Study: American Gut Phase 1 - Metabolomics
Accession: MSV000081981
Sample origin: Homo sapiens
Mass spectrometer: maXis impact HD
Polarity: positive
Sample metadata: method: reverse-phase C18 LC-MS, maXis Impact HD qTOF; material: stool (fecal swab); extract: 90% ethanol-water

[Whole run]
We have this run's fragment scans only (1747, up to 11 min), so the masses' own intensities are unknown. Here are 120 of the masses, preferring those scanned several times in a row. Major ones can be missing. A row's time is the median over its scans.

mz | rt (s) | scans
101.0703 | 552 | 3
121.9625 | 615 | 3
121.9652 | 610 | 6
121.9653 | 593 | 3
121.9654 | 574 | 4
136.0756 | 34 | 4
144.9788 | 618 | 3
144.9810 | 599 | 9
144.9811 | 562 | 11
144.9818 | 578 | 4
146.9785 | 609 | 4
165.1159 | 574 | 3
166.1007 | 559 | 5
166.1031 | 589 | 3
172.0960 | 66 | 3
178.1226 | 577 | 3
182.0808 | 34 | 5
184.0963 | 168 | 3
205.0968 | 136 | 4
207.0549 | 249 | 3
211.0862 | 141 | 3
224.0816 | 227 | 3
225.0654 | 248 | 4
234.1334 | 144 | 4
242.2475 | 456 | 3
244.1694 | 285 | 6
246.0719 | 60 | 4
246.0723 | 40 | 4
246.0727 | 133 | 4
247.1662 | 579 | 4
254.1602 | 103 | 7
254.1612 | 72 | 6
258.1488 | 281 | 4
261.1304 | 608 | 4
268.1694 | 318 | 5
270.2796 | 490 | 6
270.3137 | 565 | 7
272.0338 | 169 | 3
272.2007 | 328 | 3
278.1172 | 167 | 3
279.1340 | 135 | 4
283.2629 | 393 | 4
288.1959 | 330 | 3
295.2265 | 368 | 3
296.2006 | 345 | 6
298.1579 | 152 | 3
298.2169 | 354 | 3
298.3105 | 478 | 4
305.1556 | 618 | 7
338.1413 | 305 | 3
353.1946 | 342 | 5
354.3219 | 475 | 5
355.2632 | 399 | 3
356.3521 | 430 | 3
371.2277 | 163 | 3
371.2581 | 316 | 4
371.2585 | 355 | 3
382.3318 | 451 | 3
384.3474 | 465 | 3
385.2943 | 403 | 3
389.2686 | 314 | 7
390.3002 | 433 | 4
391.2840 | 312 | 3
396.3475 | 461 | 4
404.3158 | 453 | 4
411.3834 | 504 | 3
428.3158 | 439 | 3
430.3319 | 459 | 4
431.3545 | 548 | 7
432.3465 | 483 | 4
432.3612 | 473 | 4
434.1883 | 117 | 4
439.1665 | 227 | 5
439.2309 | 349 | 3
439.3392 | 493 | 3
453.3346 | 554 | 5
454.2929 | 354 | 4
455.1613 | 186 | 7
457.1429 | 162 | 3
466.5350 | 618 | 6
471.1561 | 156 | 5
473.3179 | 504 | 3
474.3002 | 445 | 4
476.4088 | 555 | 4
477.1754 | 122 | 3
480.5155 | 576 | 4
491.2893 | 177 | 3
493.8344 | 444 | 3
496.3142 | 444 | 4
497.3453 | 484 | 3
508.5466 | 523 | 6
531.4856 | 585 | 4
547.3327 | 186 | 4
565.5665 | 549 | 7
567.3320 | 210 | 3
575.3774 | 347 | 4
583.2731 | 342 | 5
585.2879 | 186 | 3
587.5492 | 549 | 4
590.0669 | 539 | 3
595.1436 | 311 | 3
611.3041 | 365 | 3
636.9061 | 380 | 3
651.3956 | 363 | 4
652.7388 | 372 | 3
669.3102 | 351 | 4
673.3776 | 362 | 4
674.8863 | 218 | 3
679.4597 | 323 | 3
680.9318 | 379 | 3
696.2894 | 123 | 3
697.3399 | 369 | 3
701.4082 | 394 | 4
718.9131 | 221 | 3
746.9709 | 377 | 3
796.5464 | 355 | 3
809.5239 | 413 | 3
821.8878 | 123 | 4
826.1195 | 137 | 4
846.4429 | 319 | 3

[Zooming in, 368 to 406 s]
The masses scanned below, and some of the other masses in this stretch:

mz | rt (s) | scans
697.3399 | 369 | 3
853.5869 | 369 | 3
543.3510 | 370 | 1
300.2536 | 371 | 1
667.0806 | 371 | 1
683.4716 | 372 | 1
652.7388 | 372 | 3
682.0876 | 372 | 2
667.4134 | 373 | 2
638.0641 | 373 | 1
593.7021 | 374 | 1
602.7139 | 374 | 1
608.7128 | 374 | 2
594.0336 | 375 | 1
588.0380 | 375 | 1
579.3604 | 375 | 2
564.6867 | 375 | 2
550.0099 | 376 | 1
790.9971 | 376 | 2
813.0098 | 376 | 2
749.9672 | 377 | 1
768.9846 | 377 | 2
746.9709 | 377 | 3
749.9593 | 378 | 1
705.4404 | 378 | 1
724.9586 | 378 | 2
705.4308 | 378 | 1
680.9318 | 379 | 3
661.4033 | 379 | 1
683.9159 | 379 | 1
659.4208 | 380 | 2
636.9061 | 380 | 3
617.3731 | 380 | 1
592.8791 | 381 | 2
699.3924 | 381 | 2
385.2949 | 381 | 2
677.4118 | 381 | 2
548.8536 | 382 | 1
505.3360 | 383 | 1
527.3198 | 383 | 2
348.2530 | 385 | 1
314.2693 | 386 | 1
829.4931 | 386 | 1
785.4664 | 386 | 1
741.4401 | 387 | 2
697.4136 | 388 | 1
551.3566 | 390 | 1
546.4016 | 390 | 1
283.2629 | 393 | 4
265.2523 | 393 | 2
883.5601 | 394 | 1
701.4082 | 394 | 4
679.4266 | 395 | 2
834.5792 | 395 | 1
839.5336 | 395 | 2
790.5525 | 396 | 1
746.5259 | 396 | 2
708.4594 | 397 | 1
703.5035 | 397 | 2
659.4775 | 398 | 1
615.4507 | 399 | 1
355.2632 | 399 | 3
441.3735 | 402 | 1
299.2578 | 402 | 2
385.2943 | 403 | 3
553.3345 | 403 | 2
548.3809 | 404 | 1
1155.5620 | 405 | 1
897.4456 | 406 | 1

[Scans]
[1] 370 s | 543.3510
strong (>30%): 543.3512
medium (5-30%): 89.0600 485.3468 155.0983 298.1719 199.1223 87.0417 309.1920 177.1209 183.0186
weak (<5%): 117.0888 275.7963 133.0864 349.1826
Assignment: Fragments with one fitting formula: 89.0600 C4H9O2+. Commonly read as 89.0600 (polyethylene glycol unit), though other structures fit.

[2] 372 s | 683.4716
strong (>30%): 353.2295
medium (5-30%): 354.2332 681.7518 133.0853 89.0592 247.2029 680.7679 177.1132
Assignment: Tentative composition C36H68NaO10+.
Peak assignments: 247.2029 = C15H28NaO+

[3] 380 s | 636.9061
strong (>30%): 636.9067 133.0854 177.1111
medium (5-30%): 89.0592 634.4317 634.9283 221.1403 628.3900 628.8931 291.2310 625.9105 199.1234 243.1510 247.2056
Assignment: Fragments with one fitting formula: 89.0592 C4H9O2+. Commonly read as 89.0592 (polyethylene glycol unit), though other structures fit.

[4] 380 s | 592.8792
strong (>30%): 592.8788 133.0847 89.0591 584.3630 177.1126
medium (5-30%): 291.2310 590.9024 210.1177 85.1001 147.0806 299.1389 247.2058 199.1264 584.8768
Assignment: Fragments with one fitting formula: 89.0591 C4H9O2+, 85.1001 C6H13+. Commonly read as 89.0591 (polyethylene glycol unit), though other structures fit.

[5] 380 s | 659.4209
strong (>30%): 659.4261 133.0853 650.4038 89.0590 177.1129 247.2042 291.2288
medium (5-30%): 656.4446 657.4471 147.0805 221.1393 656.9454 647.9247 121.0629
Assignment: Fragments with one fitting formula: 89.0590 C4H9O2+. Commonly read as 89.0590 (polyethylene glycol unit), though other structures fit.

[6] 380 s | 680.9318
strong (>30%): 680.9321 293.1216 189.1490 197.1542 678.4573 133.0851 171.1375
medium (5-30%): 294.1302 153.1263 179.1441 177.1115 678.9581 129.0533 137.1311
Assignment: Not annotated.

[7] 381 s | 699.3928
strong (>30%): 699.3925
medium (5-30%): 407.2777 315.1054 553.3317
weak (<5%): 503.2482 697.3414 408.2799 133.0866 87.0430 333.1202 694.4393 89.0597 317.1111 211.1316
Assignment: Likely formula C34H60O13 ([M+Na]+, ion C34H60NaO13+). This ion alone may not settle the call.
Peak assignments: 699.3925 = C34H60NaO13+ (precursor); 553.3317 = C28H50NaO9+; 503.2482 = C24H39O11+; 211.1316 = C12H19O3+; 89.0597 = C4H9O2+; 87.0430 = C4H7O2+

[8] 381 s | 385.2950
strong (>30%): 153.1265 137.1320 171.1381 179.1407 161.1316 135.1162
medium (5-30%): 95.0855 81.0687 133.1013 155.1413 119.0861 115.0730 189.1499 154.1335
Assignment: Tentative composition C22H41O5+.
Peak assignments: 171.1381 = C10H19O2+; 161.1316 = C12H17+; 153.1265 = C10H17O+; 137.1320 = C10H17+; 135.1162 = C10H15+; 119.0861 = C9H11+; 95.0855 = C7H11+; 81.0687 = C6H9+

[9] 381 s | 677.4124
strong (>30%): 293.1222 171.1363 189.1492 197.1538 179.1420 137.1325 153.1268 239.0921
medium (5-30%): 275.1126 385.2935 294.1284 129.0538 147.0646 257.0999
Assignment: Elutes with scan 7, and together they fit one molecule, C34H60O13, as [M+Na]+ there and [M+H]+ here. That would make the ion C34H61O13+.
Peak assignments: 385.2935 = C22H41O5+; 293.1222 = C12H21O8+; 275.1126 = C12H19O7+; 257.0999 = C12H17O6+; 239.0921 = C12H15O5+; 197.1538 = C12H21O2+; 179.1420 = C12H19O+; 153.1268 = C10H17O+; 147.0646 = C6H11O4+; 137.1325 = C10H17+; 129.0538 = C6H9O3+
Candidates for C34H60O13 [M+H]+, with the chance of each: CCCCCCCC=CC(CC(=O)O)OC(=O)CC(CCCCCCC)OC1OC(C)C(O)C(O)C1OC1OC(C)C(O)C(O)C1O (in silico) (0.10); CCCCCC=CCCC(CC(=O)OC(CCCCCCC)CC(=O)O)OC1OC(C)C(O)C(O)C1OC1OC(C)C(O)C(O)C1O (0.03); not listed (0.87)

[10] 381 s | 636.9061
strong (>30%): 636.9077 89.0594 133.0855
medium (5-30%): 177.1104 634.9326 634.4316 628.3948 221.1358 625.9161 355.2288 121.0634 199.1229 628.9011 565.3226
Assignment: Fragments with one fitting formula: 89.0594 C4H9O2+. Commonly read as 89.0594 (polyethylene glycol unit), though other structures fit.

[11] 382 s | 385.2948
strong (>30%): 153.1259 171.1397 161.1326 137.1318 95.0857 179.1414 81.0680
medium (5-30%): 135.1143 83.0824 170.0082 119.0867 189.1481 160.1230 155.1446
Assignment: Tentative composition C22H41O5+. A better scan would help confirm this.

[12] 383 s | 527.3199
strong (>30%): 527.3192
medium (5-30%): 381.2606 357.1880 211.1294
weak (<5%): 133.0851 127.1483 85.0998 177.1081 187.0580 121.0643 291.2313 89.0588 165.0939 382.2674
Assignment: [M+Na]+ of C26H48O9; probably Rha-C10-C10, CCCCCCCC(CC(=O)O)OC(=O)CC(CCCCCCC)OC1OC(C)C(O)C(O)C1O or a near isomer. Class: Fatty Acyls. A better scan would help confirm this.
Peak assignments: 527.3192 = C26H48NaO9+ (precursor); 381.2606 = C20H38NaO5+; 291.2313 = C19H31O2+; 211.1294 = C10H20NaO3+; 187.0580 = C6H12NaO5+; 127.1483 = C9H19+; 121.0643 = C8H9O+; 89.0588 = C4H9O2+

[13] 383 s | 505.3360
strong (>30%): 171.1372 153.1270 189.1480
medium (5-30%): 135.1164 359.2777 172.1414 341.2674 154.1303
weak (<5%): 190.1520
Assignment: Elutes with scan 12, and the two masses fit one molecule, C26H48O9, as [M+Na]+ there and [M+H]+ here. [M+H]+ of C26H48O9. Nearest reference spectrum Rha-C10-C10, CCCCCCCC(CC(=O)O)OC(=O)CC(CCCCCCC)OC1OC(C)C(O)C(O)C1O; the fit is partial, so an isomer is as likely. Class: Lipids and lipid-like molecules / Fatty Acyls.
Peak assignments: 359.2777 = C20H39O5+; 341.2674 = C20H37O4+; 189.1480 = C10H21O3+; 171.1372 = C10H19O2+; 153.1270 = C10H17O+; 135.1164 = C10H15+

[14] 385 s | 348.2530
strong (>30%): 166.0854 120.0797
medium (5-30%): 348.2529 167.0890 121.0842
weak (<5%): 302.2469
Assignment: N-Dodecanoylphenylalanine, C21H33NO3, [M+H]+, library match (level 2). SMILES CCCCCCCCCCCC(=O)NC(Cc1ccccc1)C(=O)O Chain isomers are possible.
Peak assignments: 348.2529 = C21H34NO3+ (precursor); 302.2469 = C20H32NO+ (loss of CH2O2); 166.0854 = C9H12NO2+; 120.0797 = C8H10N+

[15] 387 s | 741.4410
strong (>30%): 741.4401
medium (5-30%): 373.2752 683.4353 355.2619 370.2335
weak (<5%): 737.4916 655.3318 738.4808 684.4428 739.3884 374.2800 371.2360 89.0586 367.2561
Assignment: Tentative composition C37H66NaO13+. This ion alone may not settle the call.
Peak assignments: 741.4401 = C37H66NaO13+ (precursor); 655.3318 = C31H52NaO13+ (loss of C6H14); 355.2619 = C24H35O2+; 89.0586 = C4H9O2+

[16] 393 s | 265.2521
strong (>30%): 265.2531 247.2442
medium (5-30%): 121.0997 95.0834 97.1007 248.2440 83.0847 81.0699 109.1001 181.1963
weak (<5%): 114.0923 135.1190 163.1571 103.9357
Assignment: The ion is C18H33O+.

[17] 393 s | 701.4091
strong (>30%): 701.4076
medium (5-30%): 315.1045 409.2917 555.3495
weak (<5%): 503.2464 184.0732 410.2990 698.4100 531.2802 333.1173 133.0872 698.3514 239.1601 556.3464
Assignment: [M+Na]+ of C34H62O13; a weak lead is CCCCCCCCCC(CC(=O)O)OC(=O)CC(CCCCCCC)OC1OC(C)C(O)C(O)C1OC1OC(C)C(O)C(O)C1O or something close to it. Class: Fatty Acyls.
Peak assignments: 701.4076 = C34H62NaO13+ (precursor); 555.3495 = C28H52NaO9+; 531.2802 = C26H43O11+; 333.1173 = C14H21O9+; 315.1045 = C12H20NaO8+; 239.1601 = C12H24NaO3+
Candidates for C34H62O13 [M+Na]+, with the chance of each: CCCCCCCCCC(CC(=O)O)OC(=O)CC(CCCCCCC)OC1OC(C)C(O)C(O)C1OC1OC(C)C(O)C(O)C1O (0.38); not listed (0.62)

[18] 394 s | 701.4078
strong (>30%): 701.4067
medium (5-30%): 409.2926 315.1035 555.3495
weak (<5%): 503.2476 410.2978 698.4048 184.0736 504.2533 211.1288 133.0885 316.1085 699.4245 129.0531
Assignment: [M+Na]+ of C34H62O13; a weak lead is CCCCCCCCCC(CC(=O)O)OC(=O)CC(CCCCCCC)OC1OC(C)C(O)C(O)C1OC1OC(C)C(O)C(O)C1O or something close to it. Class: Fatty Acyls.
Peak assignments: 701.4067 = C34H62NaO13+ (precursor); 555.3495 = C28H52NaO9+; 315.1035 = C12H20NaO8+; 211.1288 = C10H20NaO3+
Candidates for C34H62O13 [M+Na]+, with the chance of each: CCCCCCCCCC(CC(=O)O)OC(=O)CC(CCCCCCC)OC1OC(C)C(O)C(O)C1OC1OC(C)C(O)C(O)C1O (0.38); not listed (0.62)

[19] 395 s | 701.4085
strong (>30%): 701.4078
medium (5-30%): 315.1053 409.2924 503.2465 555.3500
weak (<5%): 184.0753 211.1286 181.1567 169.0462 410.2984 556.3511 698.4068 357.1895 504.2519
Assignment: Precursor loses C6H10O4 to 555.3500.

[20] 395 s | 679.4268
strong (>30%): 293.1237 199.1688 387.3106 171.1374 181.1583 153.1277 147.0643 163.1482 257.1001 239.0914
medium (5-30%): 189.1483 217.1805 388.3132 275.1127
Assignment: Comes out with scan 17, and together they fit one molecule, C34H62O13, as [M+Na]+ there and [M+H]+ here. Going by this scan only: [M+H]+ of C34H62O13; a weak lead is CCCCCCCCCC(CC(=O)OC(CCCCCCC)CC(=O)O)OC1OC(C)C(O)C(O)C1OC1OC(C)C(O)C(O)C1O or something close to it. Class: Fatty Acyls.
Peak assignments: 387.3106 = C22H43O5+; 293.1237 = C12H21O8+; 275.1127 = C12H19O7+; 257.1001 = C12H17O6+; 239.0914 = C12H15O5+; 199.1688 = C12H23O2+; 189.1483 = C10H21O3+; 181.1583 = C12H21O+; 171.1374 = C10H19O2+; 163.1482 = C12H19+; 153.1277 = C10H17O+; 147.0643 = C6H11O4+
Candidates for C34H62O13 [M+H]+, with the chance of each: CCCCCCCCCC(CC(=O)OC(CCCCCCC)CC(=O)O)OC1OC(C)C(O)C(O)C1OC1OC(C)C(O)C(O)C1O (0.18); CCCCCCCCCC(CC(=O)O)OC(=O)CC(CCCCCCC)OC1OC(C)C(O)C(O)C1OC1OC(C)C(O)C(O)C1O (0.14); not listed (0.68)

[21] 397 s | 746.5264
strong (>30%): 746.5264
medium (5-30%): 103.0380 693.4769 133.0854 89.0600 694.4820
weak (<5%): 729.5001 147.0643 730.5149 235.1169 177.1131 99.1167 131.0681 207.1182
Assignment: [M+NH4]+ of C36H72O14; a weak lead is CCCCCCCCCCCCOCCOCCOCCOCCOCCOCCOCCOCCOCCOCCOCCOCC(=O)O or something close to it. Class: Carboxylic acids and derivatives.
Peak assignments: 746.5264 = C36H76NO14+ (precursor); 729.5001 = C36H73O14+ (loss of NH3); 693.4769 = C36H69O12+ (loss of 2 H2O + NH3); 235.1169 = C10H19O6+; 147.0643 = C6H11O4+; 103.0380 = C4H7O3+; 99.1167 = C7H15+; 89.0600 = C4H9O2+

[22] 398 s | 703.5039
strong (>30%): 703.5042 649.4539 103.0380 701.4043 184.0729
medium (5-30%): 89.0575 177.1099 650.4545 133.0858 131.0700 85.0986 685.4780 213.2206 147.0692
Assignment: Fragments with one fitting formula: 103.0380 C4H7O3+.

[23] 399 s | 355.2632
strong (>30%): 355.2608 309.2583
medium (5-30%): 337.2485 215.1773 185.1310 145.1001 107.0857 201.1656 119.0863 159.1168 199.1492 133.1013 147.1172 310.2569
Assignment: The ion is C24H35O2+.

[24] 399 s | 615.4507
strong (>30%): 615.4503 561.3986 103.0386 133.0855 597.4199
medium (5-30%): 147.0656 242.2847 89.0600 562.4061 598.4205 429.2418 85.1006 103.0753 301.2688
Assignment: Fragments with one fitting formula: 103.0753 C5H11O2+, 103.0386 C4H7O3+, 89.0600 C4H9O2+, 85.1006 C6H13+. Commonly read as 89.0600 (polyethylene glycol unit), though other structures fit.

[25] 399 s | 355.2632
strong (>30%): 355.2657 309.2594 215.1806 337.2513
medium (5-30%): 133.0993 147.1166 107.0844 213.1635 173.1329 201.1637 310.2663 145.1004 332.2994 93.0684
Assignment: Precursor loses H2O to 337.2513. Fragments with one fitting formula: 173.1329 C13H17+, 147.1166 C11H15+, 145.1004 C11H13+, 107.0844 C8H11+.

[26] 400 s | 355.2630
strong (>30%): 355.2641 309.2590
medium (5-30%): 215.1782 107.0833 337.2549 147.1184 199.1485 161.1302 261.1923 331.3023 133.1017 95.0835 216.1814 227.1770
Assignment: The ion is C24H35O2+.

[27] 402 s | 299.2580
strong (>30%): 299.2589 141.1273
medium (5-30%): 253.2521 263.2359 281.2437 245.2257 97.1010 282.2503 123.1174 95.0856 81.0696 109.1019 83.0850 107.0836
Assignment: Likely formula C18H34O3 ([M+H]+, ion C18H35O3+).
Peak assignments: 299.2589 = C18H35O3+ (precursor); 263.2359 = C18H31O+ (loss of 2 H2O); 253.2521 = C17H33O+ (loss of CH2O2); 245.2257 = C18H29+ (loss of 3 H2O); 141.1273 = C9H17O+; 123.1174 = C9H15+; 97.1010 = C7H13+; 95.0856 = C7H11+; 83.0850 = C6H11+; 81.0696 = C6H9+
Candidates for C18H34O3 [M+H]+, with the chance of each: 10-Oxooctadecanoic acid, CCCCCCCCC(=O)CCCCCCCCC(=O)O (0.26); FA 18:1+1O, CCCCCCCCC1OC1CCCCCCCC(=O)O (0.05); not listed (0.69)

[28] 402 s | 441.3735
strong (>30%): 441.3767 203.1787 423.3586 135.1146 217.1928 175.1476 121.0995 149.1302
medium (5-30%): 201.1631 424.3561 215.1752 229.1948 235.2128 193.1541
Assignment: No annotation.

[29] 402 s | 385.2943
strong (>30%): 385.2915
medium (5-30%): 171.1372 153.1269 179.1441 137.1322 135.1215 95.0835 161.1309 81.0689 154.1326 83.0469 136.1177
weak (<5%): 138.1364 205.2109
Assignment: Tentative composition C22H41O5+. A better scan would help confirm this.

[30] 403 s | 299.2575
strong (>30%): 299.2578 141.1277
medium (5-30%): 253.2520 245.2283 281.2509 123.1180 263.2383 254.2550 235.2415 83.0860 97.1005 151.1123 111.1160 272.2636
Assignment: The ion is C18H35O3+. A better scan would help confirm this.

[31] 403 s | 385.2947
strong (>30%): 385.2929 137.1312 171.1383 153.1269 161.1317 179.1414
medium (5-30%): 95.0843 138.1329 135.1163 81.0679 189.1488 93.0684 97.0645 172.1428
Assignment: Tentative composition C22H41O5+.
Peak assignments: 385.2929 = C22H41O5+ (precursor); 189.1488 = C10H21O3+; 171.1383 = C10H19O2+; 161.1317 = C12H17+; 153.1269 = C10H17O+; 137.1312 = C10H17+; 135.1163 = C10H15+; 97.0645 = C6H9O+; 95.0843 = C7H11+

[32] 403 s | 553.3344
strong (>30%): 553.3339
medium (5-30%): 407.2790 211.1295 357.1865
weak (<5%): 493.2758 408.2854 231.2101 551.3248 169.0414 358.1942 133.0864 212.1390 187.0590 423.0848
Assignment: Likely formula C28H50O9 ([M+Na]+, ion C28H50NaO9+). Class: Fatty Acyls.
Peak assignments: 553.3339 = C28H50NaO9+ (precursor); 493.2758 = C25H42NaO8+ (loss of C3H8O); 407.2790 = C24H39O5+; 357.1865 = C16H30NaO7+; 231.2101 = C17H27+; 211.1295 = C10H20NaO3+; 187.0590 = C8H11O5+
Candidates for C28H50O9 [M+Na]+, with the chance of each: CCCCCCC=CCC(CC(=O)OC(CCCCCCC)CC(=O)O)OC1OC(C)C(O)C(O)C1O (0.12); CCCCCCCC=CC(CC(=O)O)OC(=O)CC(CCCCCCC)OC1OC(C)C(O)C(O)C1O (in silico) (0.11); not listed (0.77)

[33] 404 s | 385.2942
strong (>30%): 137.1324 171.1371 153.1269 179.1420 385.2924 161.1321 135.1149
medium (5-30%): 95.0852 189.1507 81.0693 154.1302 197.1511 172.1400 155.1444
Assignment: Tentative composition C22H41O5+.
Peak assignments: 385.2924 = C22H41O5+ (precursor); 179.1420 = C12H19O+; 171.1371 = C10H19O2+; 161.1321 = C12H17+; 153.1269 = C10H17O+; 137.1324 = C10H17+; 95.0852 = C7H11+; 81.0693 = C6H9+

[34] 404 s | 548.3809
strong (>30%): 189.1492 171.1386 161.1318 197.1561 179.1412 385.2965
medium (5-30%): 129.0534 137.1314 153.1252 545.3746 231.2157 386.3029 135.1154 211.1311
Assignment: Appears at about the same time as scan 32, and together they fit one molecule, C28H50O9, as [M+Na]+ there and [M+NH4]+ here. That would make the ion C28H54NO9+.

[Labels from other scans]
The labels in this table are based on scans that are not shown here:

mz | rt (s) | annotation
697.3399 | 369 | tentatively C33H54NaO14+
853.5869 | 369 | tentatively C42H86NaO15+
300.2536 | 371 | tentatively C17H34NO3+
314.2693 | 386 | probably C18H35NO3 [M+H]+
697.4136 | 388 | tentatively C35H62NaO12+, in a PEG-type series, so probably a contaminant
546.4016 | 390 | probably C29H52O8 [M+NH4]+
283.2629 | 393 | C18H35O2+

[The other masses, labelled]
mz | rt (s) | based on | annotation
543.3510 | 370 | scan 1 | unknown
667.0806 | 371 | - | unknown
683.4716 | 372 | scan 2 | tentatively C36H68NaO10+
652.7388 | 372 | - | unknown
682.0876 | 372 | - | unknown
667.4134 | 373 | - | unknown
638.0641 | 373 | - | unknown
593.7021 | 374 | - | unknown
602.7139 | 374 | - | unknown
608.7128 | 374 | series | likely a PEG-type polymer or detergent, one of a series 44.026 Da apart in neutral mass
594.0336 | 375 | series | likely a PEG-type polymer or detergent, one of a series 44.026 Da apart in neutral mass
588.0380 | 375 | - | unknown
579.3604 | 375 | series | likely a PEG-type polymer or detergent, one of a series 44.026 Da apart in neutral mass
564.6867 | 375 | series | likely a PEG-type polymer or detergent, one of a series 44.026 Da apart in neutral mass
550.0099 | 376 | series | likely a PEG-type polymer or detergent, one of a series 44.026 Da apart in neutral mass
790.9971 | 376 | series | likely a PEG-type polymer or detergent, one of a series 44.026 Da apart in neutral mass
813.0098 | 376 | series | likely a PEG-type polymer or detergent, one of a series 44.026 Da apart in neutral mass
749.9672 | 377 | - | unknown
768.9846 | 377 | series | likely a PEG-type polymer or detergent, one of a series 44.026 Da apart in neutral mass
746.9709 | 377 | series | likely a PEG-type polymer or detergent, one of a series 44.026 Da apart in neutral mass
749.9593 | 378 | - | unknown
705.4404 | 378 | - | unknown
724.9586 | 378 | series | likely a PEG-type polymer or detergent, one of a series 44.026 Da apart in neutral mass
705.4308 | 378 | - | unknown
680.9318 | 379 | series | likely a PEG-type polymer or detergent, one of a series 44.026 Da apart in neutral mass
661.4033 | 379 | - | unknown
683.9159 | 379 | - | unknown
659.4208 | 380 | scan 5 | unknown
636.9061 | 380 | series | likely a PEG-type polymer or detergent, one of a series 44.026 Da apart in neutral mass
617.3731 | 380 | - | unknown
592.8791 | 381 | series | likely a PEG-type polymer or detergent, one of a series 44.026 Da apart in neutral mass
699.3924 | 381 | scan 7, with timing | probably [M+Na]+ of the molecule that gives 677.4118 (C34H60O13)
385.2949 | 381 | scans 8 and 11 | tentatively C22H41O5+
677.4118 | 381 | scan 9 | probably C34H60O13 [M+H]+
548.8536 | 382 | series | likely a PEG-type polymer or detergent, one of a series 44.026 Da apart in neutral mass
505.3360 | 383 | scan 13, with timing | probably [M+H]+ of the molecule that gives 527.3198 (likely Rha-C10-C10 or an isomer)
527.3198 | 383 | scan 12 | likely Rha-C10-C10 or an isomer, C26H48O9 [M+Na]+
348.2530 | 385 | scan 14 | putatively N-Dodecanoylphenylalanine or an isomer, C21H33NO3 [M+H]+
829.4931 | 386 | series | likely a PEG-type polymer or detergent, one of a series 44.026 Da apart in neutral mass
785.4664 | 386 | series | likely a PEG-type polymer or detergent, one of a series 44.026 Da apart in neutral mass
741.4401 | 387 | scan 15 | tentatively C37H66NaO13+, in a PEG-type series, so probably a contaminant
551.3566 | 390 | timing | probably [M+Na]+ of the molecule that gives 546.4016 (C29H52O8)
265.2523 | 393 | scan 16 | probably C18H33O+
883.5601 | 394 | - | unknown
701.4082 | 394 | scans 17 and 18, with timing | tentatively CCCCCCCCCC(CC(=O)O)OC(=O)CC(CCCCCCC)OC1OC(C)C(O)C(O)C1OC1OC(C)C(O)C(O)C1O or an isomer, C34H62O13 [M+Na]+, though it may just be [M+Na]+ of the molecule that gives 679.4266 (C34H62O13)
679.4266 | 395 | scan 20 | tentatively CCCCCCCCCC(CC(=O)OC(CCCCCCC)CC(=O)O)OC1OC(C)C(O)C(O)C1OC1OC(C)C(O)C(O)C1O or an isomer, C34H62O13 [M+H]+
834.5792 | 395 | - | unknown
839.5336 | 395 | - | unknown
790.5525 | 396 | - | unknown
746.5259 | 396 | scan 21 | tentatively CCCCCCCCCCCCOCCOCCOCCOCCOCCOCCOCCOCCOCCOCCOCCOCC(=O)O or an isomer, C36H72O14 [M+NH4]+, usually a lab contaminant
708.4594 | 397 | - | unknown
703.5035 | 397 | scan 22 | unknown
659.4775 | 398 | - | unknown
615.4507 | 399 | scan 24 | unknown
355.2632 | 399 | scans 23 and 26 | probably C24H35O2+
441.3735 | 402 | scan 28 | unknown
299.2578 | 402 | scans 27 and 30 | probably C18H34O3 [M+H]+
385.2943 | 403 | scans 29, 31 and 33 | tentatively C22H41O5+
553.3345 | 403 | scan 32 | probably C28H50O9 [M+Na]+
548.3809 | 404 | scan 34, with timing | probably [M+NH4]+ of the molecule that gives 553.3345 (C28H50O9)
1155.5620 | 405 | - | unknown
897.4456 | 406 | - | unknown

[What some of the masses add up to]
- At 381 s, 2 masses probably come from one molecule, C34H60O13: 677.4118 [M+H]+ and 699.3924 [M+Na]+.
- At 383 s, 2 masses probably come from one molecule, likely Rha-C10-C10 or an isomer (C26H48O9): 527.3198 [M+Na]+ and 505.3360 [M+H]+.
- At 390 s, 2 masses probably come from one molecule, C29H52O8: 546.4016 [M+NH4]+ and 551.3566 [M+Na]+.
- At 403 s, 2 masses probably come from one molecule, C28H50O9: 553.3345 [M+Na]+ and 548.3809 [M+NH4]+.